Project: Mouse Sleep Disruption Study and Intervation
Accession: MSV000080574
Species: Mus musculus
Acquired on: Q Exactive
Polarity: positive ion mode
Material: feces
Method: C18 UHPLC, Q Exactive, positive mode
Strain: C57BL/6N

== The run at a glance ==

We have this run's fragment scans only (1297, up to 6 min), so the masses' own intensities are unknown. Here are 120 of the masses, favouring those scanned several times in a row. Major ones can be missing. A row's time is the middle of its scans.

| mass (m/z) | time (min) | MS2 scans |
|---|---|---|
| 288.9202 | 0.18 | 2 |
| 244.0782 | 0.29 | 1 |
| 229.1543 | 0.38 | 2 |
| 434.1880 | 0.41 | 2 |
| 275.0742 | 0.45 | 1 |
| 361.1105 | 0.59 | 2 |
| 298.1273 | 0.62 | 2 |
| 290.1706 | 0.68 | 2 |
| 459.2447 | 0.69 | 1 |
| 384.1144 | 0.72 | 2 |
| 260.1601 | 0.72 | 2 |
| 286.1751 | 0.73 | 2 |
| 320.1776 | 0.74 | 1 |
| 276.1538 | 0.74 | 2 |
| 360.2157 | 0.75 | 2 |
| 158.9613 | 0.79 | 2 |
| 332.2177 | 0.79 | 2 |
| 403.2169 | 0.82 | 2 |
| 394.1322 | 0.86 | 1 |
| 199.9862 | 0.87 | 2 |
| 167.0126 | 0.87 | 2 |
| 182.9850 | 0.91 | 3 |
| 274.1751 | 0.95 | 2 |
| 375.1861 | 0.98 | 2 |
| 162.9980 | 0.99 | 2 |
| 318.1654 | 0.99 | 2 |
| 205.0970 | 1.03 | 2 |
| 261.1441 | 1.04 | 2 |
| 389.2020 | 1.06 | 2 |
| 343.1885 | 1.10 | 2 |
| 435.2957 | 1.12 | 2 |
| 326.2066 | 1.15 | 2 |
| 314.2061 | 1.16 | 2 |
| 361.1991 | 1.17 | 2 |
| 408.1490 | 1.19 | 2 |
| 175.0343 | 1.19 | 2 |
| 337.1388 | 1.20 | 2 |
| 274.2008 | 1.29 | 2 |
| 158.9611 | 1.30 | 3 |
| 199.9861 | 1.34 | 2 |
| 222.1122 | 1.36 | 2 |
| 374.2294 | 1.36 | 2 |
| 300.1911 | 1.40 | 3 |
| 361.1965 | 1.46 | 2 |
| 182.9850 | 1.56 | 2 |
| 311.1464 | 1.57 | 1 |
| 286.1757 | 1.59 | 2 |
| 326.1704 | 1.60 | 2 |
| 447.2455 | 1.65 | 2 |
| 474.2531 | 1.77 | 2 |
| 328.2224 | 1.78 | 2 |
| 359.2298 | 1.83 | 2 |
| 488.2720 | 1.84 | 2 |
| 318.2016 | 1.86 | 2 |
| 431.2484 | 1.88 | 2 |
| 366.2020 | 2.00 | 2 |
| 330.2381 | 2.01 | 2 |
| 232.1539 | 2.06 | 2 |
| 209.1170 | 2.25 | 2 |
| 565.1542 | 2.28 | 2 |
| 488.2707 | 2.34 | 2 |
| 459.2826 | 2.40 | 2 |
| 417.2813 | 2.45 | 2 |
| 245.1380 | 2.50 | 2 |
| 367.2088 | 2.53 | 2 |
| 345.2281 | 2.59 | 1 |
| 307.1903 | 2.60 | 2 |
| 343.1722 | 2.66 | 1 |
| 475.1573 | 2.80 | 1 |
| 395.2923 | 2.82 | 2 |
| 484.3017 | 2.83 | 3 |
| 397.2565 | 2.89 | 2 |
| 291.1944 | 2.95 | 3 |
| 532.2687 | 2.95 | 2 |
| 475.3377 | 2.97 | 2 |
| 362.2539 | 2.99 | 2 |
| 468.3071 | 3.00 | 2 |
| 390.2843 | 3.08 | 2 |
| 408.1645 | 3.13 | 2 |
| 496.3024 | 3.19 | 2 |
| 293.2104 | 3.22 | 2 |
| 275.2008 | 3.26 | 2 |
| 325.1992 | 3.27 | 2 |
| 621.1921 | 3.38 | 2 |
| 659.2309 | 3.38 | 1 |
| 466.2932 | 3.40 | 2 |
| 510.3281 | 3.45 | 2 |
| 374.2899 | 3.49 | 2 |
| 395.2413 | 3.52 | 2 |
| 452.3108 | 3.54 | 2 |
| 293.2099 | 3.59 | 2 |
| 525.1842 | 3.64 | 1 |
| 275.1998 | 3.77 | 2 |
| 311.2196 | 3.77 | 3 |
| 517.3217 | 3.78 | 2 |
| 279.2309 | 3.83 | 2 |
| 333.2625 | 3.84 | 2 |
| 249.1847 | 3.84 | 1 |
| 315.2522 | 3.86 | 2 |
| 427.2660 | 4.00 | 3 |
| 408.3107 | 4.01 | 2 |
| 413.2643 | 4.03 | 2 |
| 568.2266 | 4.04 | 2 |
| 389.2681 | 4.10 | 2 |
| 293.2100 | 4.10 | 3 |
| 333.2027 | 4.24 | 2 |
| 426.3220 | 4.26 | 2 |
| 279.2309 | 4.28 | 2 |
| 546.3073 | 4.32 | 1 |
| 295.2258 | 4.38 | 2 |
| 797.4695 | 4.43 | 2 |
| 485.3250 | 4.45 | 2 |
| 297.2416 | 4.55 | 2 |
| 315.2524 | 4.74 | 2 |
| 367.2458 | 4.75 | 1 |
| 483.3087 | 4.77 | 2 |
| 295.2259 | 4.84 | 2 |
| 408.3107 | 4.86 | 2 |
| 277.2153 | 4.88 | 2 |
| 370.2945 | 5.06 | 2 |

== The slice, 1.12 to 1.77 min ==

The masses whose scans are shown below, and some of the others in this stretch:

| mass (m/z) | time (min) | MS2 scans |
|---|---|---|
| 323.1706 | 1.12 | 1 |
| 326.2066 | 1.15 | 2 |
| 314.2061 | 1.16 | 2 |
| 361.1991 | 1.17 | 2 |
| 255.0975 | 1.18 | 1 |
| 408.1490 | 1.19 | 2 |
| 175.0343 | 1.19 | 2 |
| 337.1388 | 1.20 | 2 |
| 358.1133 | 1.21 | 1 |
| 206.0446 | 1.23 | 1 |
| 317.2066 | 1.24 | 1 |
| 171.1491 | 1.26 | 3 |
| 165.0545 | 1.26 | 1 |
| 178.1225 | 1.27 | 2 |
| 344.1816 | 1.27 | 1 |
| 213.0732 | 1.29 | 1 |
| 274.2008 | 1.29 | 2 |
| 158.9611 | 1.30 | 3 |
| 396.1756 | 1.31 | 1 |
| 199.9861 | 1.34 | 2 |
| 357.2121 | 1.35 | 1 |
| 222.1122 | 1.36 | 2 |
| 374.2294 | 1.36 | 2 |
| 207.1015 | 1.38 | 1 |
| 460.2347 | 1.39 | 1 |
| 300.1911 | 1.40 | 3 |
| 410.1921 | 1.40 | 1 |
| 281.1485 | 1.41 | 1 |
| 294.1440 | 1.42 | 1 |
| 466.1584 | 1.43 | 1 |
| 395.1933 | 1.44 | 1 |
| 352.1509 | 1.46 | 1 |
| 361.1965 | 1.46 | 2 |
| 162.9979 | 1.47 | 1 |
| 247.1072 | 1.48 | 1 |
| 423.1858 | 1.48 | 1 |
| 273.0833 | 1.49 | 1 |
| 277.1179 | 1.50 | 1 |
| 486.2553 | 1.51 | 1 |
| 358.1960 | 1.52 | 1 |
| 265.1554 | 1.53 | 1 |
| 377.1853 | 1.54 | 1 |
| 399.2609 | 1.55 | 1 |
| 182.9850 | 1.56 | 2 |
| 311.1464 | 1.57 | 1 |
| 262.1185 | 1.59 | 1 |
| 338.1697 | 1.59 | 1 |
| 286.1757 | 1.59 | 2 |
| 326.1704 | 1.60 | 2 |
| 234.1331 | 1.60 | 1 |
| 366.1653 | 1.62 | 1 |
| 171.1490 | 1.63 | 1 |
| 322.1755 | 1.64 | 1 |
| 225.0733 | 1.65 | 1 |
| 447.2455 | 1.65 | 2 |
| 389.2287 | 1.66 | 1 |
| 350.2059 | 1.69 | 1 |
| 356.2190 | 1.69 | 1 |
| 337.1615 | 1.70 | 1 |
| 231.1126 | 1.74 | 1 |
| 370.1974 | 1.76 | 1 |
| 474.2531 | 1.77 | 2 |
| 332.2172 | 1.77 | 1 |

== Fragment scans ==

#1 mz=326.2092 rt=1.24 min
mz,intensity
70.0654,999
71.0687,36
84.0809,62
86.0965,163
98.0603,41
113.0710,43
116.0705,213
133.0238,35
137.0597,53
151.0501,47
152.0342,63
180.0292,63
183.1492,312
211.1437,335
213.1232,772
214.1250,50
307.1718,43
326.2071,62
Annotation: Tentatively Ile-Pro-Pro, CCC(C)C(N)C(=O)N1CCCC1C(=O)N1CCCC1C(=O)O or a related isomer (C16H27N3O4, [M+H]+). Class: Polypeptides.
Assigned peaks:
  326.2071 C16H28N3O4+ (precursor)
  213.1232 C10H17N2O3+
  211.1437 C11H19N2O2+
  183.1492 C10H19N2O+
  152.0342 C7H6NO3+
  151.0501 C7H7N2O2+
  137.0597 C8H9O2+
  116.0705 C5H10NO2+
  113.0710 C5H9N2O+
  98.0603 C5H8NO+
  86.0965 C5H12N+
  84.0809 C5H10N+
  70.0654 C4H8N+

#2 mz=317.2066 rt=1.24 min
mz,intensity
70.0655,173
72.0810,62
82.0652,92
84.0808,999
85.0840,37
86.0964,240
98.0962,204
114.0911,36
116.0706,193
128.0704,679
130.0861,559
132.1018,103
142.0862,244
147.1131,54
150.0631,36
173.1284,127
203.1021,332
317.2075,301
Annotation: Likely formula C15H28N2O5 ([M+H]+, ion C15H29N2O5+).
Assigned peaks:
  317.2075 C15H29N2O5+ (precursor)
  203.1021 C8H15N2O4+
  173.1284 C8H17N2O2+
  147.1131 C6H15N2O2+
  142.0862 C7H12NO2+
  132.1018 C6H14NO2+
  130.0861 C6H12NO2+
  128.0704 C6H10NO2+
  116.0706 C5H10NO2+
  98.0962 C6H12N+
  86.0964 C5H12N+
  84.0808 C5H10N+
  82.0652 C5H8N+
  72.0810 C4H10N+
  70.0655 C4H8N+

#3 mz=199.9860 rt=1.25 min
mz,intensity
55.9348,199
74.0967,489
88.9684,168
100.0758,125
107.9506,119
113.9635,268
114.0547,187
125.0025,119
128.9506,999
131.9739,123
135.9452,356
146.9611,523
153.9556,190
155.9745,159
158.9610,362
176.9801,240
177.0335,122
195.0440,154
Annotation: Reads as inorganic or metal-containing ion.

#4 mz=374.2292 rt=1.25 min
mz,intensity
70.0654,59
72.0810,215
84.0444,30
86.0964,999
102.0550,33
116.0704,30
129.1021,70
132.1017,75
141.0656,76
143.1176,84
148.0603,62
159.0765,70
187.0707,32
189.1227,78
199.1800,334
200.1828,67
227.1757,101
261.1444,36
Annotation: Tentatively Ile-Ile-Glu, CCC(C)C(N)C(=O)NC(C(=O)NC(CCC(=O)O)C(=O)O)C(C)CC or a related isomer (C17H31N3O6, [M+H]+).
Candidates for C17H31N3O6 [M+H]+, with the chance of each:
  Ile-Ile-Glu, CCC(C)C(N)C(=O)NC(C(=O)NC(CCC(=O)O)C(=O)O)C(C)CC (0.16)
  Leu-Leu-Glu, CC(C)CC(N)C(=O)NC(CC(C)C)C(=O)NC(CCC(=O)O)C(=O)O (0.10)
  Ile-Leu-Glu, CCC(C)C(N)C(=O)NC(CC(C)C)C(=O)NC(CCC(=O)O)C(=O)O (0.07)
  Leu-Ile-Glu, CCC(C)C(NC(=O)C(N)CC(C)C)C(=O)NC(CCC(=O)O)C(=O)O (0.05)
  not listed (0.62)
Assigned peaks:
  227.1757 C12H23N2O2+
  199.1800 C11H23N2O+
  189.1227 C8H17N2O3+
  159.0765 C6H11N2O3+
  148.0603 C5H10NO4+
  143.1176 C7H15N2O+
  141.0656 C6H9N2O2+
  132.1017 C6H14NO2+
  129.1021 C6H13N2O+
  86.0964 C5H12N+
  72.0810 C4H10N+
  70.0654 C4H8N+

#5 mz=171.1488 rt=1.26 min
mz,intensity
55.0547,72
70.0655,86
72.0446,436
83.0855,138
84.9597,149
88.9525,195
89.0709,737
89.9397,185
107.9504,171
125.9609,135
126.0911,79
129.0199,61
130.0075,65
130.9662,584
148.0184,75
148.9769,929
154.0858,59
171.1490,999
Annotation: Best ion formula, uncertain: C9H19N2O+. Some main peaks are unassigned, so the spectrum may be mixed.

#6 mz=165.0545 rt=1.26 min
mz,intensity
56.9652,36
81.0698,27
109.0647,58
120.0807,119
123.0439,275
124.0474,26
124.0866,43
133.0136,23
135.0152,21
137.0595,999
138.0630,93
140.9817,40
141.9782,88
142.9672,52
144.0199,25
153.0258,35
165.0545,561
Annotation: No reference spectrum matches. Ranked ion formulas (unconfirmed): C9H9O3+ 0.93. Assuming C9H9O3+: fragment formulas: 137.0595 C8H9O2+, 123.0439 C7H7O2+, 109.0647 C7H9O+. Losses from the precursor: CO to 137.0595, C2H2O to 123.0439.

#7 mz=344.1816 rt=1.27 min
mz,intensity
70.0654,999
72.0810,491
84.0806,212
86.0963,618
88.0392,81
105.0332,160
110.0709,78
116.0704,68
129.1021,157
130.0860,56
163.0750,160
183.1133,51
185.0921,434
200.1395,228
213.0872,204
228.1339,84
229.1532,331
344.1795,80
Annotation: Tentatively Asp-Pro-Ile, CCC(C)C(NC(=O)C1CCCN1C(=O)C(N)CC(=O)O)C(=O)O or a related isomer (C15H25N3O6, [M+H]+).
Candidates for C15H25N3O6 [M+H]+, with the chance of each:
  Asp-Pro-Ile, CCC(C)C(NC(=O)C1CCCN1C(=O)C(N)CC(=O)O)C(=O)O (0.23)
  Asp-Pro-Leu, CC(C)CC(NC(=O)C1CCCN1C(=O)C(N)CC(=O)O)C(=O)O (0.16)
  not listed (0.61)
Assigned peaks:
  344.1795 C15H26N3O6+ (precursor)
  229.1532 C11H21N2O3+
  228.1339 C10H18N3O3+
  213.0872 C9H13N2O4+
  200.1395 C9H18N3O2+
  185.0921 C8H13N2O3+
  183.1133 C9H15N2O2+
  163.0750 C10H11O2+
  130.0860 C6H12NO2+
  129.1021 C6H13N2O+
  116.0704 C5H10NO2+
  110.0709 C5H8N3+
  105.0332 C7H5O+
  88.0392 C3H6NO2+
  86.0963 C5H12N+
  84.0806 C5H10N+
  72.0810 C4H10N+
  70.0654 C4H8N+

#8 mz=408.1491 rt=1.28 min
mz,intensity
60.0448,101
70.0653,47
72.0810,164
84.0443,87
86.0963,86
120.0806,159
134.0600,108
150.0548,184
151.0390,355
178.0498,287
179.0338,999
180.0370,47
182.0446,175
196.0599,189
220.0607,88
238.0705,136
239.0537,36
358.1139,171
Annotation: Likely formula C16H25NO11 ([M+H]+, ion C16H26NO11+). Class: Organooxygen compounds.
Candidates for C16H25NO11 [M+H]+, with the chance of each:
  COC1(C(=O)O)CC(O)C(NC(C)=O)C(C(OC(C)=O)C(O)COC(C)=O)O1 (in silico) (0.08)
  COC1(C(=O)O)CC(OC(C)=O)C(NC(C)=O)C(C(O)C(O)COC(C)=O)O1 (0.04)
  not listed (0.88)
Assigned peaks:
  358.1139 C15H20NO9+
  220.0607 C11H10NO4+
  196.0599 C9H10NO4+
  182.0446 C8H8NO4+
  179.0338 C9H7O4+
  178.0498 C9H8NO3+
  151.0390 C8H7O3+
  150.0548 C8H8NO2+
  134.0600 C8H8NO+
  120.0806 C8H10N+
  86.0963 C5H12N+
  84.0443 C4H6NO+
  72.0810 C4H10N+
  70.0653 C4H8N+
  60.0448 C2H6NO+

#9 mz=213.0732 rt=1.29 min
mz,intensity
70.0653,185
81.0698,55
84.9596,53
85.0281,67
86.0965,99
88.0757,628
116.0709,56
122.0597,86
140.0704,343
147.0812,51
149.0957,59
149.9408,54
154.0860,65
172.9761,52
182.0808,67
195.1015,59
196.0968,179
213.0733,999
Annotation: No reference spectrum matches. Formula: undetermined. Low-mass fragments fit 85.0281 C4H5O2+, 81.0698 C6H9+, 70.0653 C4H8N+.

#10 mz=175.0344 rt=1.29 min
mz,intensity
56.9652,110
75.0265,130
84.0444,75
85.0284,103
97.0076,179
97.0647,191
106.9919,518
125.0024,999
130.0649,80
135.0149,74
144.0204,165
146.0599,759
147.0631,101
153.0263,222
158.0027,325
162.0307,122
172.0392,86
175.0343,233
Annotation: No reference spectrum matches. Formula: undetermined.

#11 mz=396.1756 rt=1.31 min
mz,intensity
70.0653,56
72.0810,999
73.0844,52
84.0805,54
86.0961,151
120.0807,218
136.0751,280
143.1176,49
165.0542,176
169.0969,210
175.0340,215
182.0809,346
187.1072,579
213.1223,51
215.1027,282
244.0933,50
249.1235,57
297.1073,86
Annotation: Likely formula C18H25N3O7 ([M+H]+, ion C18H26N3O7+). A better scan would help confirm this.
Candidates for C18H25N3O7 [M+H]+, with the chance of each:
  Val-Asp-Tyr, CC(C)C(N)C(=O)NC(CC(=O)O)C(=O)NC(Cc1ccc(O)cc1)C(=O)O (0.44)
  not listed (0.56)
Assigned peaks:
  297.1073 C13H17N2O6+
  249.1235 C13H17N2O3+
  244.0933 C9H14N3O5+
  215.1027 C9H15N2O4+
  213.1223 C10H17N2O3+
  187.1072 C8H15N2O3+
  182.0809 C9H12NO3+
  175.0340 C5H7N2O5+
  169.0969 C8H13N2O2+
  165.0542 C9H9O3+
  143.1176 C7H15N2O+
  136.0751 C8H10NO+
  120.0807 C8H10N+
  86.0961 C5H12N+
  84.0805 C5H10N+
  72.0810 C4H10N+
  70.0653 C4H8N+

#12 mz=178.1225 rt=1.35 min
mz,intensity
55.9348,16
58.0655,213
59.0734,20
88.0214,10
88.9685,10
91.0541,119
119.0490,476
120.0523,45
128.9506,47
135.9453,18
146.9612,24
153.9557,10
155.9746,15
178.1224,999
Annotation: Likely trimethyl(phenacyl)azanium, C[N+](C)(C)CC(=O)c1ccccc1 (C11H16NO, [M]+). A better scan would help confirm this.
Candidates for C11H16NO [M]+, with the chance of each:
  trimethyl(phenacyl)azanium, C[N+](C)(C)CC(=O)c1ccccc1 (0.72)
  not listed (0.28)
Assigned peaks:
  178.1224 C11H16NO+ (precursor)
  119.0490 C8H7O+
  91.0541 C7H7+
  58.0655 C3H8N+ dimethyliminium

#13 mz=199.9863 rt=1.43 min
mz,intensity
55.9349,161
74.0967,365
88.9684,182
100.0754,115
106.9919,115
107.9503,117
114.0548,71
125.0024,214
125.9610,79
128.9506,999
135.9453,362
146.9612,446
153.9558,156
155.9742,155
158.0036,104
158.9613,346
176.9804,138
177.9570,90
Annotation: Reads as inorganic or metal-containing ion.

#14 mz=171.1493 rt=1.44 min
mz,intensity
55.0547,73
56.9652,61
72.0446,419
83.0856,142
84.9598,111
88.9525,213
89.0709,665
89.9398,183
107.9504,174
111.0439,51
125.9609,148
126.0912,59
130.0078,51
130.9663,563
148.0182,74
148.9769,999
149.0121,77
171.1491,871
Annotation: Best ion formula, uncertain: C9H19N2O+. Some main peaks are unassigned, so the spectrum may be mixed.

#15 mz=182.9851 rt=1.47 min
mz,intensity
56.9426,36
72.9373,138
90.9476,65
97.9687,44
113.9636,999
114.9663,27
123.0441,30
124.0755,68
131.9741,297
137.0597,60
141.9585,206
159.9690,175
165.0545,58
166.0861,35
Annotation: Reads as inorganic or metal-containing ion.

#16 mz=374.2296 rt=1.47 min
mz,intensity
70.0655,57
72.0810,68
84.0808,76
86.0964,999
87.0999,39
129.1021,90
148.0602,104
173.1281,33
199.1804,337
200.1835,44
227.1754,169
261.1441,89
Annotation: Tentatively Ile-Ile-Glu, CCC(C)C(N)C(=O)NC(C(=O)NC(CCC(=O)O)C(=O)O)C(C)CC or a related isomer (C17H31N3O6, [M+H]+).
Candidates for C17H31N3O6 [M+H]+, with the chance of each:
  Ile-Ile-Glu, CCC(C)C(N)C(=O)NC(C(=O)NC(CCC(=O)O)C(=O)O)C(C)CC (0.17)
  Leu-Leu-Glu, CC(C)CC(N)C(=O)NC(CC(C)C)C(=O)NC(CCC(=O)O)C(=O)O (0.10)
  Ile-Leu-Glu, CCC(C)C(N)C(=O)NC(CC(C)C)C(=O)NC(CCC(=O)O)C(=O)O (0.07)
  Leu-Ile-Glu, CCC(C)C(NC(=O)C(N)CC(C)C)C(=O)NC(CCC(=O)O)C(=O)O (0.05)
  not listed (0.61)
Assigned peaks:
  261.1441 C11H21N2O5+
  227.1754 C12H23N2O2+
  199.1804 C11H23N2O+
  148.0602 C5H10NO4+
  129.1021 C6H13N2O+
  86.0964 C5H12N+
  84.0808 C5H10N+
  72.0810 C4H10N+
  70.0655 C4H8N+

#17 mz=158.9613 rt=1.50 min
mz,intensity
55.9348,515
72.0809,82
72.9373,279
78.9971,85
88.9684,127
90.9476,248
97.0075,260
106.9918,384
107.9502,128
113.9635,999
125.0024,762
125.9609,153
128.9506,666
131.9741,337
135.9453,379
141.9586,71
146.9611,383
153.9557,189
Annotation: Reads as salt cluster ion.

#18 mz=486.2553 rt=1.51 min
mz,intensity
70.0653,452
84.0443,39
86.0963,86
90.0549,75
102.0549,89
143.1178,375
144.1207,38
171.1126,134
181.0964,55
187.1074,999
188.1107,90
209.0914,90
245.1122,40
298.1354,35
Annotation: Likely formula C21H35N5O8 ([M+H]+, ion C21H36N5O8+).
Assigned peaks:
  209.0914 C10H13N2O3+
  187.1074 C8H15N2O3+
  181.0964 C9H13N2O2+
  171.1126 C8H15N2O2+
  143.1178 C7H15N2O+
  102.0549 C4H8NO2+
  90.0549 C3H8NO2+
  86.0963 C5H12N+
  70.0653 C4H8N+

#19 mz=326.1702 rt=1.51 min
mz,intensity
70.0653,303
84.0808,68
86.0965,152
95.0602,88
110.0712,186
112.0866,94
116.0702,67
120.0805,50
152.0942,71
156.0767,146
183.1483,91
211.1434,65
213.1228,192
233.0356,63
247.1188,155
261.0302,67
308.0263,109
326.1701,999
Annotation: Likely formula C15H23N3O5 ([M+H]+, ion C15H24N3O5+).
Assigned peaks:
  326.1701 C15H24N3O5+ (precursor)
  247.1188 C14H17NO3+•
  213.1228 C10H17N2O3+
  211.1434 C11H19N2O2+
  183.1483 C10H19N2O+
  156.0767 C6H10N3O2+
  152.0942 C8H12N2O+•
  120.0805 C8H10N+
  116.0702 C5H10NO2+
  112.0866 C5H10N3+
  110.0712 C5H8N3+
  95.0602 C5H7N2+
  86.0965 C5H12N+
  84.0808 C5H10N+
  70.0653 C4H8N+

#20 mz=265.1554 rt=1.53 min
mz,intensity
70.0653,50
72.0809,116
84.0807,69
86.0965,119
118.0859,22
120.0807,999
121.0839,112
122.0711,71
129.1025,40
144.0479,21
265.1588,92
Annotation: Neutral formula C14H20N2O3 ([M+H]+); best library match Phenylalanylvaline, SMILES C(=O)(O)C(NC(=O)C(N)Cc1ccccc1)C(C)C. A positional isomer or stereoisomer could give the same spectrum. Compound class: Organic acids and derivatives / Carboxylic acids and derivatives.
Assigned peaks:
  129.1025 C6H13N2O+
  120.0807 C8H10N+ phenylalanine immonium
  118.0859 C5H12NO2+
  86.0965 C5H12N+
  84.0807 C5H10N+
  72.0809 C4H10N+ valine immonium
  70.0653 C4H8N+

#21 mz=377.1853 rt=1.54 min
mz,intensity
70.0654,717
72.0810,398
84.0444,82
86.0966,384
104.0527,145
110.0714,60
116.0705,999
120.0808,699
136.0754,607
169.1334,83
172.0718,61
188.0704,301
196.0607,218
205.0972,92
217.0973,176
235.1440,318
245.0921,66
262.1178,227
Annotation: Likely formula C15H28N4O5S ([M+H]+, ion C15H29N4O5S+). A better scan would help confirm this.
Assigned peaks:
  262.1178 C13H16N3O3+
  245.0921 C5H17N4O5S+
  235.1440 C13H19N2O2+
  217.0973 C12H13N2O2+
  205.0972 C11H13N2O2+
  196.0607 C9H10NO4+
  188.0704 C11H10NO2+
  172.0718 C6H10N3O3+
  169.1334 C9H17N2O+
  136.0754 C8H10NO+
  120.0808 C8H10N+
  116.0705 C5H10NO2+
  110.0714 C5H8N3+
  104.0527 C4H10NS+
  86.0966 C5H12N+
  84.0444 C4H6NO+
  72.0810 C4H10N+
  70.0654 C4H8N+

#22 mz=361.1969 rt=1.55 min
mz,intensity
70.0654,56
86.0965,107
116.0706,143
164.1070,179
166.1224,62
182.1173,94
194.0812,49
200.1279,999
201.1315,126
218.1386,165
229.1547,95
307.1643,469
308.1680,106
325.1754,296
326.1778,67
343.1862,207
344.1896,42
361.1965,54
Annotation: Likely formula C16H28N2O7 ([M+H]+, ion C16H29N2O7+). Class: Carboxylic acids and derivatives.
Assigned peaks:
  361.1965 C16H29N2O7+ (precursor)
  343.1862 C16H27N2O6+
  325.1754 C16H25N2O5+
  307.1643 C16H23N2O4+
  229.1547 C11H21N2O3+
  218.1386 C10H20NO4+
  200.1279 C10H18NO3+
  194.0812 C10H12NO3+
  182.1173 C10H16NO2+
  166.1224 C10H16NO+
  164.1070 C10H14NO+
  116.0706 C5H10NO2+
  86.0965 C5H12N+
  70.0654 C4H8N+

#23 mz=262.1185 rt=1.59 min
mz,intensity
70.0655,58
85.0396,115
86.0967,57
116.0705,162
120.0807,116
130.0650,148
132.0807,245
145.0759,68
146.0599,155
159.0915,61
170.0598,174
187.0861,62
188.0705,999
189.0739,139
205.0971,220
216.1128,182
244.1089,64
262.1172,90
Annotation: Composition C13H16N3O3+; not identified further. Class: Carboxylic acids and derivatives.
Assigned peaks:
  262.1172 C13H16N3O3+ (precursor)
  244.1089 C13H14N3O2+
  216.1128 C12H14N3O+
  205.0971 C11H13N2O2+
  188.0705 C11H10NO2+
  187.0861 C11H11N2O+
  170.0598 C11H8NO+
  159.0915 C10H11N2+
  146.0599 C9H8NO+
  145.0759 C9H9N2+
  132.0807 C9H10N+
  130.0650 C9H8N+
  120.0807 C8H10N+
  116.0705 C5H10NO2+
  86.0967 C5H12N+
  85.0396 C3H5N2O+
  70.0655 C4H8N+

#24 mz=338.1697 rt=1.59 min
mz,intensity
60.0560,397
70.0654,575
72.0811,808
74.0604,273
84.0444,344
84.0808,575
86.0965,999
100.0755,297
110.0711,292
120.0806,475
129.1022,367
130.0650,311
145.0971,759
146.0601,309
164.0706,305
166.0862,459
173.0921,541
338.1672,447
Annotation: Likely formula C16H23N3O5 ([M+H]+, ion C16H24N3O5+).
Assigned peaks:
  338.1672 C16H24N3O5+ (precursor)
  173.0921 C7H13N2O3+
  166.0862 C9H12NO2+
  164.0706 C9H10NO2+
  146.0601 C9H8NO+
  145.0971 C6H13N2O2+
  130.0650 C9H8N+
  129.1022 C6H13N2O+
  120.0806 C8H10N+
  110.0711 C5H8N3+
  100.0755 C5H10NO+
  86.0965 C5H12N+
  84.0808 C5H10N+
  84.0444 C4H6NO+
  74.0604 C3H8NO+
  72.0811 C4H10N+
  70.0654 C4H8N+

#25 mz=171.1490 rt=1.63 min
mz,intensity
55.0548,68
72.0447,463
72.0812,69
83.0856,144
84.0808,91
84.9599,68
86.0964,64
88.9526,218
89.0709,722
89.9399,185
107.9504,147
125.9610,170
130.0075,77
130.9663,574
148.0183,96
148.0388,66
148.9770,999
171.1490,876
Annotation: Best ion formula, uncertain: C9H19N2O+. Some main peaks are unassigned, so the spectrum may be mixed.

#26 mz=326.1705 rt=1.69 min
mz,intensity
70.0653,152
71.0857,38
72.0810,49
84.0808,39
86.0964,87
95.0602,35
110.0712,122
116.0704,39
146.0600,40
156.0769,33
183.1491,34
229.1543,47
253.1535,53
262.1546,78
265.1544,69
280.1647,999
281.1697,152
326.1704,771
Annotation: Likely formula C15H23N3O5 ([M+H]+, ion C15H24N3O5+).
Assigned peaks:
  326.1704 C15H24N3O5+ (precursor)
  280.1647 C14H22N3O3+
  265.1544 C14H21N2O3+
  262.1546 C14H20N3O2+
  253.1535 C13H21N2O3+
  229.1543 C11H21N2O3+
  146.0600 C9H8NO+
  110.0712 C5H8N3+
  86.0964 C5H12N+
  72.0810 C4H10N+
  70.0653 C4H8N+

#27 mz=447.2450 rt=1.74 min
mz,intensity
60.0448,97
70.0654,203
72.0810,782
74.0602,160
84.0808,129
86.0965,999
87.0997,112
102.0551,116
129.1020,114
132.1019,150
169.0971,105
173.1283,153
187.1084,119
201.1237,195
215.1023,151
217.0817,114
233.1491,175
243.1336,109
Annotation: Likely formula C19H34N4O8 ([M+H]+, ion C19H35N4O8+).
Assigned peaks:
  243.1336 C11H19N2O4+
  233.1491 C10H21N2O4+
  217.0817 C8H13N2O5+
  215.1023 C9H15N2O4+
  201.1237 C9H17N2O3+
  187.1084 C8H15N2O3+
  173.1283 C8H17N2O2+
  169.0971 C8H13N2O2+
  132.1019 C6H14NO2+
  129.1020 C6H13N2O+
  102.0551 C4H8NO2+
  86.0965 C5H12N+
  84.0808 C5H10N+
  74.0602 C3H8NO+
  72.0810 C4H10N+
  70.0654 C4H8N+
  60.0448 C2H6NO+

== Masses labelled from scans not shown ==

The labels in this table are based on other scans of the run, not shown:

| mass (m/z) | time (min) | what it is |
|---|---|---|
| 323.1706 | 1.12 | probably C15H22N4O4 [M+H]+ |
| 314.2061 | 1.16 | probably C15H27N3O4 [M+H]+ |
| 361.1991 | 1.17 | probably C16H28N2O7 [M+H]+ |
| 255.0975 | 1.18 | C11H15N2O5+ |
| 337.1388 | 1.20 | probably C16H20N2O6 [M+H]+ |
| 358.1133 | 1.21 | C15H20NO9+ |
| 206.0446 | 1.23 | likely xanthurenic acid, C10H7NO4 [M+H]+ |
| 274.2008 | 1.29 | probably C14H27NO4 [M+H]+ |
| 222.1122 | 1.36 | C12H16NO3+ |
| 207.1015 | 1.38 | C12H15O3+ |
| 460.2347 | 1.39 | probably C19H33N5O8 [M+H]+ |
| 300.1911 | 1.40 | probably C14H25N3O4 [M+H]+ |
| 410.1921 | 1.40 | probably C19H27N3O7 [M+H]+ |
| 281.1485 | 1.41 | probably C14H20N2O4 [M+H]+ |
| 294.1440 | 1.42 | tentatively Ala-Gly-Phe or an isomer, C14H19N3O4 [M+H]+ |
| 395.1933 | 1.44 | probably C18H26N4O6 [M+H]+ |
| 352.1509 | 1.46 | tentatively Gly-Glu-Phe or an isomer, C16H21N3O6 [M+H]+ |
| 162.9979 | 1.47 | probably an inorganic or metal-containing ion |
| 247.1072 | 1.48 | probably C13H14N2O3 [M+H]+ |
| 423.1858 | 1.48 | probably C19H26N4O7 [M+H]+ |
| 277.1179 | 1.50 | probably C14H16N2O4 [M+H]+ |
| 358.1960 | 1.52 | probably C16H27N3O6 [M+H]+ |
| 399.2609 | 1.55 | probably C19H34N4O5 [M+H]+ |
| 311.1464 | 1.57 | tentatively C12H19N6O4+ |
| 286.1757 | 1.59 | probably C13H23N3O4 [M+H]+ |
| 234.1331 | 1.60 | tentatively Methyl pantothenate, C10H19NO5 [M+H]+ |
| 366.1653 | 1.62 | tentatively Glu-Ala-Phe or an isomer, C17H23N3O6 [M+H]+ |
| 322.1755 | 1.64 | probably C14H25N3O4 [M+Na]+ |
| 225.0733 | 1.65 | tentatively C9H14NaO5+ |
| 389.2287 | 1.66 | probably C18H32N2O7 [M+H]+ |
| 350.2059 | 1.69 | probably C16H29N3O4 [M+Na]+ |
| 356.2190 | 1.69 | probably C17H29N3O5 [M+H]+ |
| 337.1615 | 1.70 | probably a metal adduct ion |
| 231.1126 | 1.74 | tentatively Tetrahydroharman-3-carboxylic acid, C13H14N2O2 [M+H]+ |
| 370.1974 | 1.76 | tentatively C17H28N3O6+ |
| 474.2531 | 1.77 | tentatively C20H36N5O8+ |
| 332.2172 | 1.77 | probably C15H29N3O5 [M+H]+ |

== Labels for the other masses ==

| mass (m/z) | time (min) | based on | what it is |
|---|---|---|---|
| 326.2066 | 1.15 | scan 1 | tentatively Ile-Pro-Pro or an isomer, C16H27N3O4 [M+H]+ |
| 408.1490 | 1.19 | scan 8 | probably C16H25NO11 [M+H]+ |
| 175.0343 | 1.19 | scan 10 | not assigned |
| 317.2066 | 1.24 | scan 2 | probably C15H28N2O5 [M+H]+ |
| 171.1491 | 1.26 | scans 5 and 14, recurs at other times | tentatively C9H19N2O+ (the spectrum may be mixed) (perhaps background, or a peak's tail) |
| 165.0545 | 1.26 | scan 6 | not assigned |
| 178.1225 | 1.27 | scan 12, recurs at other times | likely trimethyl(phenacyl)azanium, C11H16NO [M]+ (perhaps background, or a peak's tail) |
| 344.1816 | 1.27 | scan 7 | tentatively Asp-Pro-Ile or an isomer, C15H25N3O6 [M+H]+ |
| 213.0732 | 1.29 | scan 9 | not assigned |
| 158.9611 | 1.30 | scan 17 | probably a salt cluster ion |
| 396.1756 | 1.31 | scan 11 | probably C18H25N3O7 [M+H]+ |
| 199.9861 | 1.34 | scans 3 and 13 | probably an inorganic or metal-containing ion |
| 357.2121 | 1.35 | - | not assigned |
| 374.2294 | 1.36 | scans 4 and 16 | tentatively Ile-Ile-Glu or an isomer, C17H31N3O6 [M+H]+ |
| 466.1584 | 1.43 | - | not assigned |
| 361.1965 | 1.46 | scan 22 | probably C16H28N2O7 [M+H]+ |
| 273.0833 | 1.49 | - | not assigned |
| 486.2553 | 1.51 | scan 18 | probably C21H35N5O8 [M+H]+ |
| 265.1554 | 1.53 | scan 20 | putatively Phenylalanylvaline, C14H20N2O3 [M+H]+ |
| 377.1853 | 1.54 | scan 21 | probably C15H28N4O5S [M+H]+ |
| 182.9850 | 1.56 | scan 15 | probably an inorganic or metal-containing ion |
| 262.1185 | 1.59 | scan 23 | C13H16N3O3+ |
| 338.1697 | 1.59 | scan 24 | probably C16H23N3O5 [M+H]+ |
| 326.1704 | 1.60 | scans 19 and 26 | probably C15H23N3O5 [M+H]+ |
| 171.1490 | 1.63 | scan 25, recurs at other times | tentatively C9H19N2O+ (the spectrum may be mixed) (perhaps background, or a peak's tail) |
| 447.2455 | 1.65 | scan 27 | probably C19H34N4O8 [M+H]+ |